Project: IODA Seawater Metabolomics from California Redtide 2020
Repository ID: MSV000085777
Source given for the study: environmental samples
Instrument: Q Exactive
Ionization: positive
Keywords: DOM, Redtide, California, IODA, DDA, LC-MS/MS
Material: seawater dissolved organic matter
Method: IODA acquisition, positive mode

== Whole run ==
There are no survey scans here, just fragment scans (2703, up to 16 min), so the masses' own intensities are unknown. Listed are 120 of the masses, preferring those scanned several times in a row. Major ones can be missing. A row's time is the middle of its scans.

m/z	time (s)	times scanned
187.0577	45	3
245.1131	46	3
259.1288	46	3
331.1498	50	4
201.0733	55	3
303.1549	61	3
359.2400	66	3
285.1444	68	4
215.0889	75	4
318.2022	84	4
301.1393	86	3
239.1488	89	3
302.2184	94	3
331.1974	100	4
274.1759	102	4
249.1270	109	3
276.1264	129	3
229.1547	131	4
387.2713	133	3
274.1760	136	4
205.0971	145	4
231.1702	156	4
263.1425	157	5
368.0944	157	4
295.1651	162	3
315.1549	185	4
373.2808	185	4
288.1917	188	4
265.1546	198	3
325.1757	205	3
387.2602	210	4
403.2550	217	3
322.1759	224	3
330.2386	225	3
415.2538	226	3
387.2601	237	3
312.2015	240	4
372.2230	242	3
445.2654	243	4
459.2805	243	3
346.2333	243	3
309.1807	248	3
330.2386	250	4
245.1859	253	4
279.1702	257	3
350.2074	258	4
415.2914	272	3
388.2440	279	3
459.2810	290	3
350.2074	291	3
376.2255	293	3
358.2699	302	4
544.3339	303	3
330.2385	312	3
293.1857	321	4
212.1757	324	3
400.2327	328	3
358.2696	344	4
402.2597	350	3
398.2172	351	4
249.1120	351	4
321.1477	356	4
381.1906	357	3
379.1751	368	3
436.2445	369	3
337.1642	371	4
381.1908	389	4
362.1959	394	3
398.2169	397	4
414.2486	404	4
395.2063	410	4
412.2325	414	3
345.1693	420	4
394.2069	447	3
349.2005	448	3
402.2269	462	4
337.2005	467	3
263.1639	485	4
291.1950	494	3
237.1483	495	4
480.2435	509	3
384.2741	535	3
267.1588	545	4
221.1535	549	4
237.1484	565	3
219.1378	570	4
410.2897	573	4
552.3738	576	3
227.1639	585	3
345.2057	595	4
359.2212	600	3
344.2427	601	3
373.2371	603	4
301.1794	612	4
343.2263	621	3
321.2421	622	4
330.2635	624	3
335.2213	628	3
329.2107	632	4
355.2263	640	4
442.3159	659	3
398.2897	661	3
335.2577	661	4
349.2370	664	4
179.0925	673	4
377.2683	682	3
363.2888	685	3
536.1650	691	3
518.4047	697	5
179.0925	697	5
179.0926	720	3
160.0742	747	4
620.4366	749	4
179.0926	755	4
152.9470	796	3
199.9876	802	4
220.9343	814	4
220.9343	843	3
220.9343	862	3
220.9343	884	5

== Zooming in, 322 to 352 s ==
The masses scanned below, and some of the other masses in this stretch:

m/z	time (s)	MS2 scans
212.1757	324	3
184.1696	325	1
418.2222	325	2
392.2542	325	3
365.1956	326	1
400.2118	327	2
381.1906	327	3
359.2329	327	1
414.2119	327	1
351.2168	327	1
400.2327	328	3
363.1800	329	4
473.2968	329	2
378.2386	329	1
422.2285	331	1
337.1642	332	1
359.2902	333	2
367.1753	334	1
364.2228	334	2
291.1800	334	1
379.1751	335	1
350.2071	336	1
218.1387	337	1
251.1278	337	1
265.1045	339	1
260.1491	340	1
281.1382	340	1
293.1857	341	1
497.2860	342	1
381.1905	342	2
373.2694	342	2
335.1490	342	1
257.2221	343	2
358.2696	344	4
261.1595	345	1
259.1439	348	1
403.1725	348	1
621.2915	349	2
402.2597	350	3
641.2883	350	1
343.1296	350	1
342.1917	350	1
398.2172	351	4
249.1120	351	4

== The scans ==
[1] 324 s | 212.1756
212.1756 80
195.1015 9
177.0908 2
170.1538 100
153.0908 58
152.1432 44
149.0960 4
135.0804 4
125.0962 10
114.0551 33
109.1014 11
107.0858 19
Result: Tentative composition C11H22N3O+. (p = 0.69).
Peak assignments:
  212.1756 C11H22N3O+ (precursor)
  170.1538 C10H20NO+ (loss of CH2N2)
  152.1432 C10H18N+ (loss of CH4N2O)
  125.0962 C8H13O+ (loss of C3H9N3)
  109.1014 C8H13+ (loss of C3H9N3O)
  107.0858 C8H11+ (loss of C3H11N3O)

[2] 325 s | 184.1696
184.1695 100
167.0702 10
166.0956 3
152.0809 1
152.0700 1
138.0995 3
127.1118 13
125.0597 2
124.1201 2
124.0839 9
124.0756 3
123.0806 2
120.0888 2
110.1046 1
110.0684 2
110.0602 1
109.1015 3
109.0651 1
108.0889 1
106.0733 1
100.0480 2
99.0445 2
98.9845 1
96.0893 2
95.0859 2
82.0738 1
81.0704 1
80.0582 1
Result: Tentative composition C11H22NO+.

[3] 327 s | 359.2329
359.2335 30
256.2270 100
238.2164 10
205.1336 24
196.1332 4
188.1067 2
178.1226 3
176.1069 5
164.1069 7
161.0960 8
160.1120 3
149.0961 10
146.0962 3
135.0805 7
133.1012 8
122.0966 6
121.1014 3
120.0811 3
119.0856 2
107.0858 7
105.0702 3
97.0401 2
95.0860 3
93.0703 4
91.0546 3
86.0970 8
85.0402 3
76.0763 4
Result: Tentative composition C21H31N2O3+. A better scan would help confirm this.

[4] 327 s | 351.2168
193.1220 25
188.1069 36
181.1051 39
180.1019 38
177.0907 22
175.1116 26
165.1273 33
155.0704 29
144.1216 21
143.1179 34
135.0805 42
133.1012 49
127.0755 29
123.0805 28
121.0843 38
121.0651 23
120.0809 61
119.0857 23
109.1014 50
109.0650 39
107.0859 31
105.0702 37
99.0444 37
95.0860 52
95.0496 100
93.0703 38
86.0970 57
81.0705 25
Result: Small ions: 165.1273 C11H17O+, 155.0704 C8H11O3+, 143.1179 C7H15N2O+, 127.0755 C7H11O2+, 121.0651 C8H9O+, 120.0809 C8H10N+, 119.0857 C9H11+, 109.1014 C8H13+, 109.0650 C7H9O+, 107.0859 C8H11+, 105.0702 C8H9+, 99.0444 C5H7O2+, 95.0860 C7H11+, 95.0496 C6H7O+, 93.0703 C7H9+, 86.0970 C5H12N+. Commonly read as 120.0809 (phenylalanine immonium), 86.0970 (leucine or isoleucine immonium), though other structures fit. No formula scored well. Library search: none.

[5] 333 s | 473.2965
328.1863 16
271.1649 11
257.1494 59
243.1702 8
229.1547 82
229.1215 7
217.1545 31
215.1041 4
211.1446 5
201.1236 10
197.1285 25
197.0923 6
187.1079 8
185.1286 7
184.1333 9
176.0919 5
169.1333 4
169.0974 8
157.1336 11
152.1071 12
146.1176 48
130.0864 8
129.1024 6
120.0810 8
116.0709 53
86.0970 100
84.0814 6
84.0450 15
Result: C22H41N4O7+; most likely C22H40N4O7 as [M+H]+. No structure assigned. (p = 0.88). Likely class: Polypeptides. A better scan would help confirm this.
Peak assignments:
  328.1863 C15H26N3O5+ (loss of C7H15NO2)
  271.1649 C13H23N2O4+
  257.1494 C12H21N2O4+
  243.1702 C12H23N2O3+
  229.1547 C11H21N2O3+
  217.1545 C10H21N2O3+
  211.1446 C11H19N2O2+
  201.1236 C9H17N2O3+
  197.1285 C10H17N2O2+
  197.0923 C9H13N2O3+
  187.1079 C8H15N2O3+
  185.1286 C9H17N2O2+
  184.1333 C10H18NO2+
  176.0919 C7H14NO4+
  169.1333 C9H17N2O+
  169.0974 C8H13N2O2+
  157.1336 C8H17N2O+
  152.1071 C9H14NO+
  146.1176 C7H16NO2+
  130.0864 C6H12NO2+
  129.1024 C6H13N2O+
  120.0810 C8H10N+
  116.0709 C5H10NO2+
  86.0970 C5H12N+
  84.0814 C5H10N+
  84.0450 C4H6NO+

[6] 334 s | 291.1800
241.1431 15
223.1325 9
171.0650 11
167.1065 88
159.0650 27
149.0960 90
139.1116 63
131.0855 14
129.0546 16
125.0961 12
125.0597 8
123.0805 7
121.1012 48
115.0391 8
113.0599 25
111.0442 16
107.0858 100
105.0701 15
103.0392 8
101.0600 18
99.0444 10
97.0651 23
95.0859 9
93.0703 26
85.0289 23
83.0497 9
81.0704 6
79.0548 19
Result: C14H27O6+; most likely C14H26O6 as [M+H]+. No structure assigned. (p = 0.88).
Peak assignments:
  241.1431 C13H21O4+
  223.1325 C13H19O3+
  159.0650 C7H11O4+ (loss of C7H16O2)
  149.0960 C10H13O+
  139.1116 C9H15O+ (loss of C5H12O5)
  129.0546 C6H9O3+ (loss of C8H18O3)
  125.0961 C8H13O+ (loss of C6H14O5)
  125.0597 C7H9O2+
  115.0391 C5H7O3+ (loss of C9H20O3)
  113.0599 C6H9O2+ (loss of C8H18O4)
  111.0442 C6H7O2+
  107.0858 C8H11+
  105.0701 C8H9+
  103.0392 C4H7O3+ (loss of C10H20O3)
  101.0600 C5H9O2+ (loss of C9H18O4)
  99.0444 C5H7O2+ (loss of C9H20O4)
  97.0651 C6H9O+ (loss of C8H18O5)
  95.0859 C7H11+ (loss of C7H16O6)
  93.0703 C7H9+
  85.0289 C4H5O2+
  83.0497 C5H7O+
  81.0704 C6H9+
  79.0548 C6H7+

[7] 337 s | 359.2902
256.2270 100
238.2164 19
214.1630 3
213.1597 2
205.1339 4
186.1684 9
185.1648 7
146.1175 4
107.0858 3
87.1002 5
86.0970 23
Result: Ranked ion formulas (unconfirmed): C19H39N2O4+, score 0.51. If right, neutral C19H38N2O4, [M+H]+. Assuming C19H39N2O4+: fragments: 256.2270 C15H30NO2+, 238.2164 C15H28NO+, 185.1648 C10H21N2O+, 86.0970 C5H12N+. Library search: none.

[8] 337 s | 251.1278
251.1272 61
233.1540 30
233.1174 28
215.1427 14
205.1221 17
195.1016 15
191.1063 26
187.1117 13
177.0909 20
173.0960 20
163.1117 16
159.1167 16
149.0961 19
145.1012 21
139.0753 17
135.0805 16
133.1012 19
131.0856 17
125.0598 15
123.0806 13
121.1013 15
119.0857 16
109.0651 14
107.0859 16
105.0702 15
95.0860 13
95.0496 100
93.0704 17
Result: Losses from the precursor: H2O to 233.1174, CH2O2 to 205.1221, C2H4O2 to 191.1063, C5H8O4 to 119.0857. Small ions: 163.1117 C11H15O+, 159.1167 C12H15+, 149.0961 C10H13O+, 125.0598 C7H9O2+, 119.0857 C9H11+, 109.0651 C7H9O+, 107.0859 C8H11+, 105.0702 C8H9+, 95.0860 C7H11+, 95.0496 C6H7O+, 93.0704 C7H9+. No formula scored well. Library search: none.

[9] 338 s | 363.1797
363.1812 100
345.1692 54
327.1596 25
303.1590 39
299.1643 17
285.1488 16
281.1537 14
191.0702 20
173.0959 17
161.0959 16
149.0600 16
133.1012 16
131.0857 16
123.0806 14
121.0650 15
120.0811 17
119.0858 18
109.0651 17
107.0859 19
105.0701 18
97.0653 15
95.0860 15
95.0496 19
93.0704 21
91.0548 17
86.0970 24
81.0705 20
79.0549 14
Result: Losses from the precursor: H2O to 345.1692, 2 H2O to 327.1596, C2H4O2 to 303.1590, CH2O2 + H2O to 299.1643. Small ions: 121.0650 C8H9O+, 120.0811 C8H10N+, 119.0858 C9H11+, 109.0651 C7H9O+, 107.0859 C8H11+, 105.0701 C8H9+, 97.0653 C6H9O+, 95.0860 C7H11+, 95.0496 C6H7O+, 93.0704 C7H9+, 91.0548 C7H7+, 86.0970 C5H12N+. Commonly read as 120.0811 (phenylalanine immonium), 91.0548 (benzyl or tropylium), 86.0970 (leucine or isoleucine immonium), though other structures fit. No formula scored well. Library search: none.

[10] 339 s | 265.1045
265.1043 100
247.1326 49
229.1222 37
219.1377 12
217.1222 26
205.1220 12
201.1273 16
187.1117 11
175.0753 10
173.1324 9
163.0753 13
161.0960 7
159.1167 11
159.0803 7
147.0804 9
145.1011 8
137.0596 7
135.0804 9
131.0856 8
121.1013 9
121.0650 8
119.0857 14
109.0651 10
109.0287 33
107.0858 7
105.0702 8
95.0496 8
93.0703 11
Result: Composition C12H18NaO5+; not identified further. This ion alone may not settle the call. (p = 0.97).
Peak assignments:
  265.1043 C12H18NaO5+ (precursor)
  175.0753 C11H11O2+
  163.0753 C10H11O2+
  161.0960 C11H13O+
  159.0803 C11H11O+
  147.0804 C10H11O+
  137.0596 C8H9O2+ (loss of C4H9NaO3)
  121.0650 C8H9O+ (loss of C4H9NaO4)
  119.0857 C9H11+ (loss of C3H7NaO5)
  109.0651 C7H9O+ (loss of C5H9NaO4)
  109.0287 C6H5O2+ (loss of C6H13NaO3)
  107.0858 C8H11+ (loss of C4H7NaO5)
  105.0702 C8H9+ (loss of C4H9NaO5)
  95.0496 C6H7O+ (loss of C6H11NaO4)
  93.0703 C7H9+ (loss of C5H9NaO5)

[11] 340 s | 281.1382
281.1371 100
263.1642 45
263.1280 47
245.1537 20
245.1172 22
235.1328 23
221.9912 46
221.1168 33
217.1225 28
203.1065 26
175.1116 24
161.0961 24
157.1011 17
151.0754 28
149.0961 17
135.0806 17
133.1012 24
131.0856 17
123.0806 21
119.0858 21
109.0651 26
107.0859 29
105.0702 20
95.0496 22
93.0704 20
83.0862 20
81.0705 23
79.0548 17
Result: C15H21O5+; most likely C15H20O5 as [M+H]+. No structure assigned. (p = 0.84).
Peak assignments:
  281.1371 C15H21O5+ (precursor)
  263.1280 C15H19O4+ (loss of H2O)
  245.1172 C15H17O3+ (loss of 2 H2O)
  235.1328 C14H19O3+ (loss of CH2O2)
  221.1168 C13H17O3+ (loss of C2H4O2)
  217.1225 C14H17O2+ (loss of CH2O2 + H2O)
  203.1065 C13H15O2+ (loss of C2H6O3)
  175.1116 C12H15O+ (loss of C3H6O4)
  161.0961 C11H13O+ (loss of C4H8O4)
  157.1011 C12H13+ (loss of C3H8O5)
  151.0754 C9H11O2+ (loss of C6H10O3)
  149.0961 C10H13O+ (loss of C5H8O4)
  119.0858 C9H11+ (loss of C6H10O5)
  109.0651 C7H9O+ (loss of C8H12O4)
  107.0859 C8H11+ (loss of C7H10O5)
  105.0702 C8H9+ (loss of C7H12O5)
  95.0496 C6H7O+ (loss of C9H14O4)
  93.0704 C7H9+ (loss of C8H12O5)
  83.0862 C6H11+ (loss of C9H10O5)
  81.0705 C6H9+
  79.0548 C6H7+

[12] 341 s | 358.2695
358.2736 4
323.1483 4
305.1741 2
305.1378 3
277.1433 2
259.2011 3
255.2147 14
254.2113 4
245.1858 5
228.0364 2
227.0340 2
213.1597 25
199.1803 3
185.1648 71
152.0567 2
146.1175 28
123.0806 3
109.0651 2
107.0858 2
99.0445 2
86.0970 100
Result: Tentatively Leu-Leu-Ile, CCC(C)C(NC(=O)C(CC(C)C)NC(=O)C(N)CC(C)C)C(=O)O or a related isomer (C18H35N3O4, [M+H]+). (p = 0.51). Likely class: Polypeptides.
Peak assignments:
  358.2736 C18H36N3O4+ (precursor)
  254.2113 C15H28NO2+ (loss of C3H8N2O2)
  245.1858 C12H25N2O3+ (loss of C6H11NO)
  213.1597 C11H21N2O2+ (loss of C7H15NO2)
  185.1648 C10H21N2O+ (loss of C8H15NO3)
  146.1175 C7H16NO2+
  86.0970 C5H12N+

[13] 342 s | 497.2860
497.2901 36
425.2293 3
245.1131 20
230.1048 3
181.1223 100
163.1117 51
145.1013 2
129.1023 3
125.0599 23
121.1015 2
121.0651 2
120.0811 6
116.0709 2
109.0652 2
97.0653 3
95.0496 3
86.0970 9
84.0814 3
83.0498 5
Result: Small ions: 163.1117 C11H15O+, 125.0599 C7H9O2+, 120.0811 C8H10N+, 86.0970 C5H12N+. Ranked ion formulas (unconfirmed): C25H41N2O8+, score 0.19. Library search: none.

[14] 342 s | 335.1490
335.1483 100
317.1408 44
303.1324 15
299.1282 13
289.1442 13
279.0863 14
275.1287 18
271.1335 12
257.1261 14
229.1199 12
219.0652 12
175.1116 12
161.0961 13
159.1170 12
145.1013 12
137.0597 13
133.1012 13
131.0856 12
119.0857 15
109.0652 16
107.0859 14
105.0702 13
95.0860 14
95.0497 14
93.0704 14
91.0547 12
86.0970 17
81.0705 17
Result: Losses from the precursor: 2 H2O to 299.1282, CH2O2 to 289.1442, C4H8 to 279.0863, C2H4O2 to 275.1287. Small ions: 159.1170 C12H15+, 119.0857 C9H11+, 109.0652 C7H9O+, 107.0859 C8H11+, 105.0702 C8H9+, 95.0860 C7H11+, 95.0497 C6H7O+, 93.0704 C7H9+, 91.0547 C7H7+, 86.0970 C5H12N+, 81.0705 C6H9+. Commonly read as 91.0547 (benzyl or tropylium), 86.0970 (leucine or isoleucine immonium), though other structures fit. No formula scored well. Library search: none.

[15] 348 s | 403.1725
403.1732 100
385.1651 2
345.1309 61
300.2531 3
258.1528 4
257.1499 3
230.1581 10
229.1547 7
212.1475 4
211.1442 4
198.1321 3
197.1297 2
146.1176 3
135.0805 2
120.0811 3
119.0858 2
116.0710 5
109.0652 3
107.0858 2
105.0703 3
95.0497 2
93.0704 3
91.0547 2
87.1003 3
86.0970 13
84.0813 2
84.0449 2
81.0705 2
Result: Small ions: 120.0811 C8H10N+, 116.0710 C5H10NO2+, 86.0970 C5H12N+. Commonly read as 86.0970 (leucine or isoleucine immonium), though other structures fit. Ranked ion formulas (unconfirmed): C18H31N2O4S2+, score 0.20. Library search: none.

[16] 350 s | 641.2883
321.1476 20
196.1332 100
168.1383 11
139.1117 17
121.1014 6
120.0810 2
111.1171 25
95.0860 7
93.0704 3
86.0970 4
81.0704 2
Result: Tentative composition C26H49N4O10S2+. (p = 0.61).
Ranked candidates for C13H24N2O5S [2M+H]+:
  CCCCCCC=CC(=O)NCC(=O)NCCS(=O)(=O)O (in silico) 0.12
  not listed 0.88
Peak assignments:
  196.1332 C11H18NO2+
  168.1383 C10H18NO+
  139.1117 C9H15O+
  111.1171 C8H15+
  95.0860 C7H11+

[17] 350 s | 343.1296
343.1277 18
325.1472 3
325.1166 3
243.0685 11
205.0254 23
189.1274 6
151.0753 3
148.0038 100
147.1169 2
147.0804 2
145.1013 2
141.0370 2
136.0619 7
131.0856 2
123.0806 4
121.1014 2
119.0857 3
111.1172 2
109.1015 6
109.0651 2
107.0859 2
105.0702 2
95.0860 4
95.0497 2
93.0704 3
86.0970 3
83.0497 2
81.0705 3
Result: Tentative composition C13H24N2NaO5S+. (p = 0.59).
Ranked candidates for C13H24N2O5S [M+Na]+:
  CCCCCCC=CC(=O)NCC(=O)NCCS(=O)(=O)O (in silico) 0.11
  not listed 0.89
Peak assignments:
  343.1277 C13H24N2NaO5S+ (precursor)
  243.0685 C11H15O4S+
  205.0254 C4H10N2NaO4S+ (loss of C9H14O)
  109.1015 C8H13+

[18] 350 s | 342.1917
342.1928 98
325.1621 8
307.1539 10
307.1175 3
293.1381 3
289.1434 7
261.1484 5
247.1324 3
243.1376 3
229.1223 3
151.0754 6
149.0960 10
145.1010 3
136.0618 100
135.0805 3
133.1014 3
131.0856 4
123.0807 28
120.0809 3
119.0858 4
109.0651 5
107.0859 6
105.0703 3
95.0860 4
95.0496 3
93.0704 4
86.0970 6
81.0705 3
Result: Losses from the precursor: H2O + NH3 to 307.1539. Small ions: 149.0960 C10H13O+, 136.0618 C5H6N5+, 107.0859 C8H11+, 86.0970 C5H12N+. Commonly read as 136.0618 (protonated adenine), though other structures fit. No formula scored well. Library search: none.

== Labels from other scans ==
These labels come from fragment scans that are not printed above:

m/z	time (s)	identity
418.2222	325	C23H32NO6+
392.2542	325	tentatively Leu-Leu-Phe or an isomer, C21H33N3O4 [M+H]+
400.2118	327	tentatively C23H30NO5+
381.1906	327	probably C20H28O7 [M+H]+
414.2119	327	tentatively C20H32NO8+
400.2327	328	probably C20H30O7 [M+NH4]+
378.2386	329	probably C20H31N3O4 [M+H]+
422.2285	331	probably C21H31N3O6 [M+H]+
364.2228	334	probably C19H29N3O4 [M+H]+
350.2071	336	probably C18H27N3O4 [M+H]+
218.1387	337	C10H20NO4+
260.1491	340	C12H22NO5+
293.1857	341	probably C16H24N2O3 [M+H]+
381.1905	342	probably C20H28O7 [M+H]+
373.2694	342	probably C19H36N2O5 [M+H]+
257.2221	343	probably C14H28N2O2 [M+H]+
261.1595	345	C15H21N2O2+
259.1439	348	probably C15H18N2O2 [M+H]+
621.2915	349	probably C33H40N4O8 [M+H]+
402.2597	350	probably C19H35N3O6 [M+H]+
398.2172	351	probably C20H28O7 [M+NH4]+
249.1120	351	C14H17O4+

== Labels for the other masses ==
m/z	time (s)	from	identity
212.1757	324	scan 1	tentatively C11H22N3O+
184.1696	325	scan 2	tentatively C11H22NO+
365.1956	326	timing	probably [M+H-H2O]+ of the molecule that gives 400.2327 (C20H30O7)
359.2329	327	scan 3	tentatively C21H31N2O3+
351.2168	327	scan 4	unlabelled
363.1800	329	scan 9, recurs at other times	unlabelled (perhaps background, or a peak's tail)
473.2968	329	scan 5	probably C22H40N4O7 [M+H]+
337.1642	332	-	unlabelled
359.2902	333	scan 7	unlabelled
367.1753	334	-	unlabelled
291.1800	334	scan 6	probably C14H26O6 [M+H]+
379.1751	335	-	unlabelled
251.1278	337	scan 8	unlabelled
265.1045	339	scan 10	probably C12H18NaO5+
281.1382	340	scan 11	probably C15H20O5 [M+H]+
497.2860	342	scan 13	unlabelled
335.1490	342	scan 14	unlabelled
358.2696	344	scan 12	tentatively Leu-Leu-Ile or an isomer, C18H35N3O4 [M+H]+
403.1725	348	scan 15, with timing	probably [M+Na]+ of the molecule that gives 398.2172 (C20H28O7)
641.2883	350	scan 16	tentatively C26H49N4O10S2+
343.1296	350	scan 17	tentatively C13H24N2NaO5S+
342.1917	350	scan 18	unlabelled

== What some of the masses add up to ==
- At 328 s, 2 masses probably come from one molecule, C20H30O7: 400.2327 [M+NH4]+ and 365.1956 [M+H-H2O]+.
- At 351 s, 2 masses probably come from one molecule, C20H28O7: 398.2172 [M+NH4]+ and 403.1725 [M+Na]+.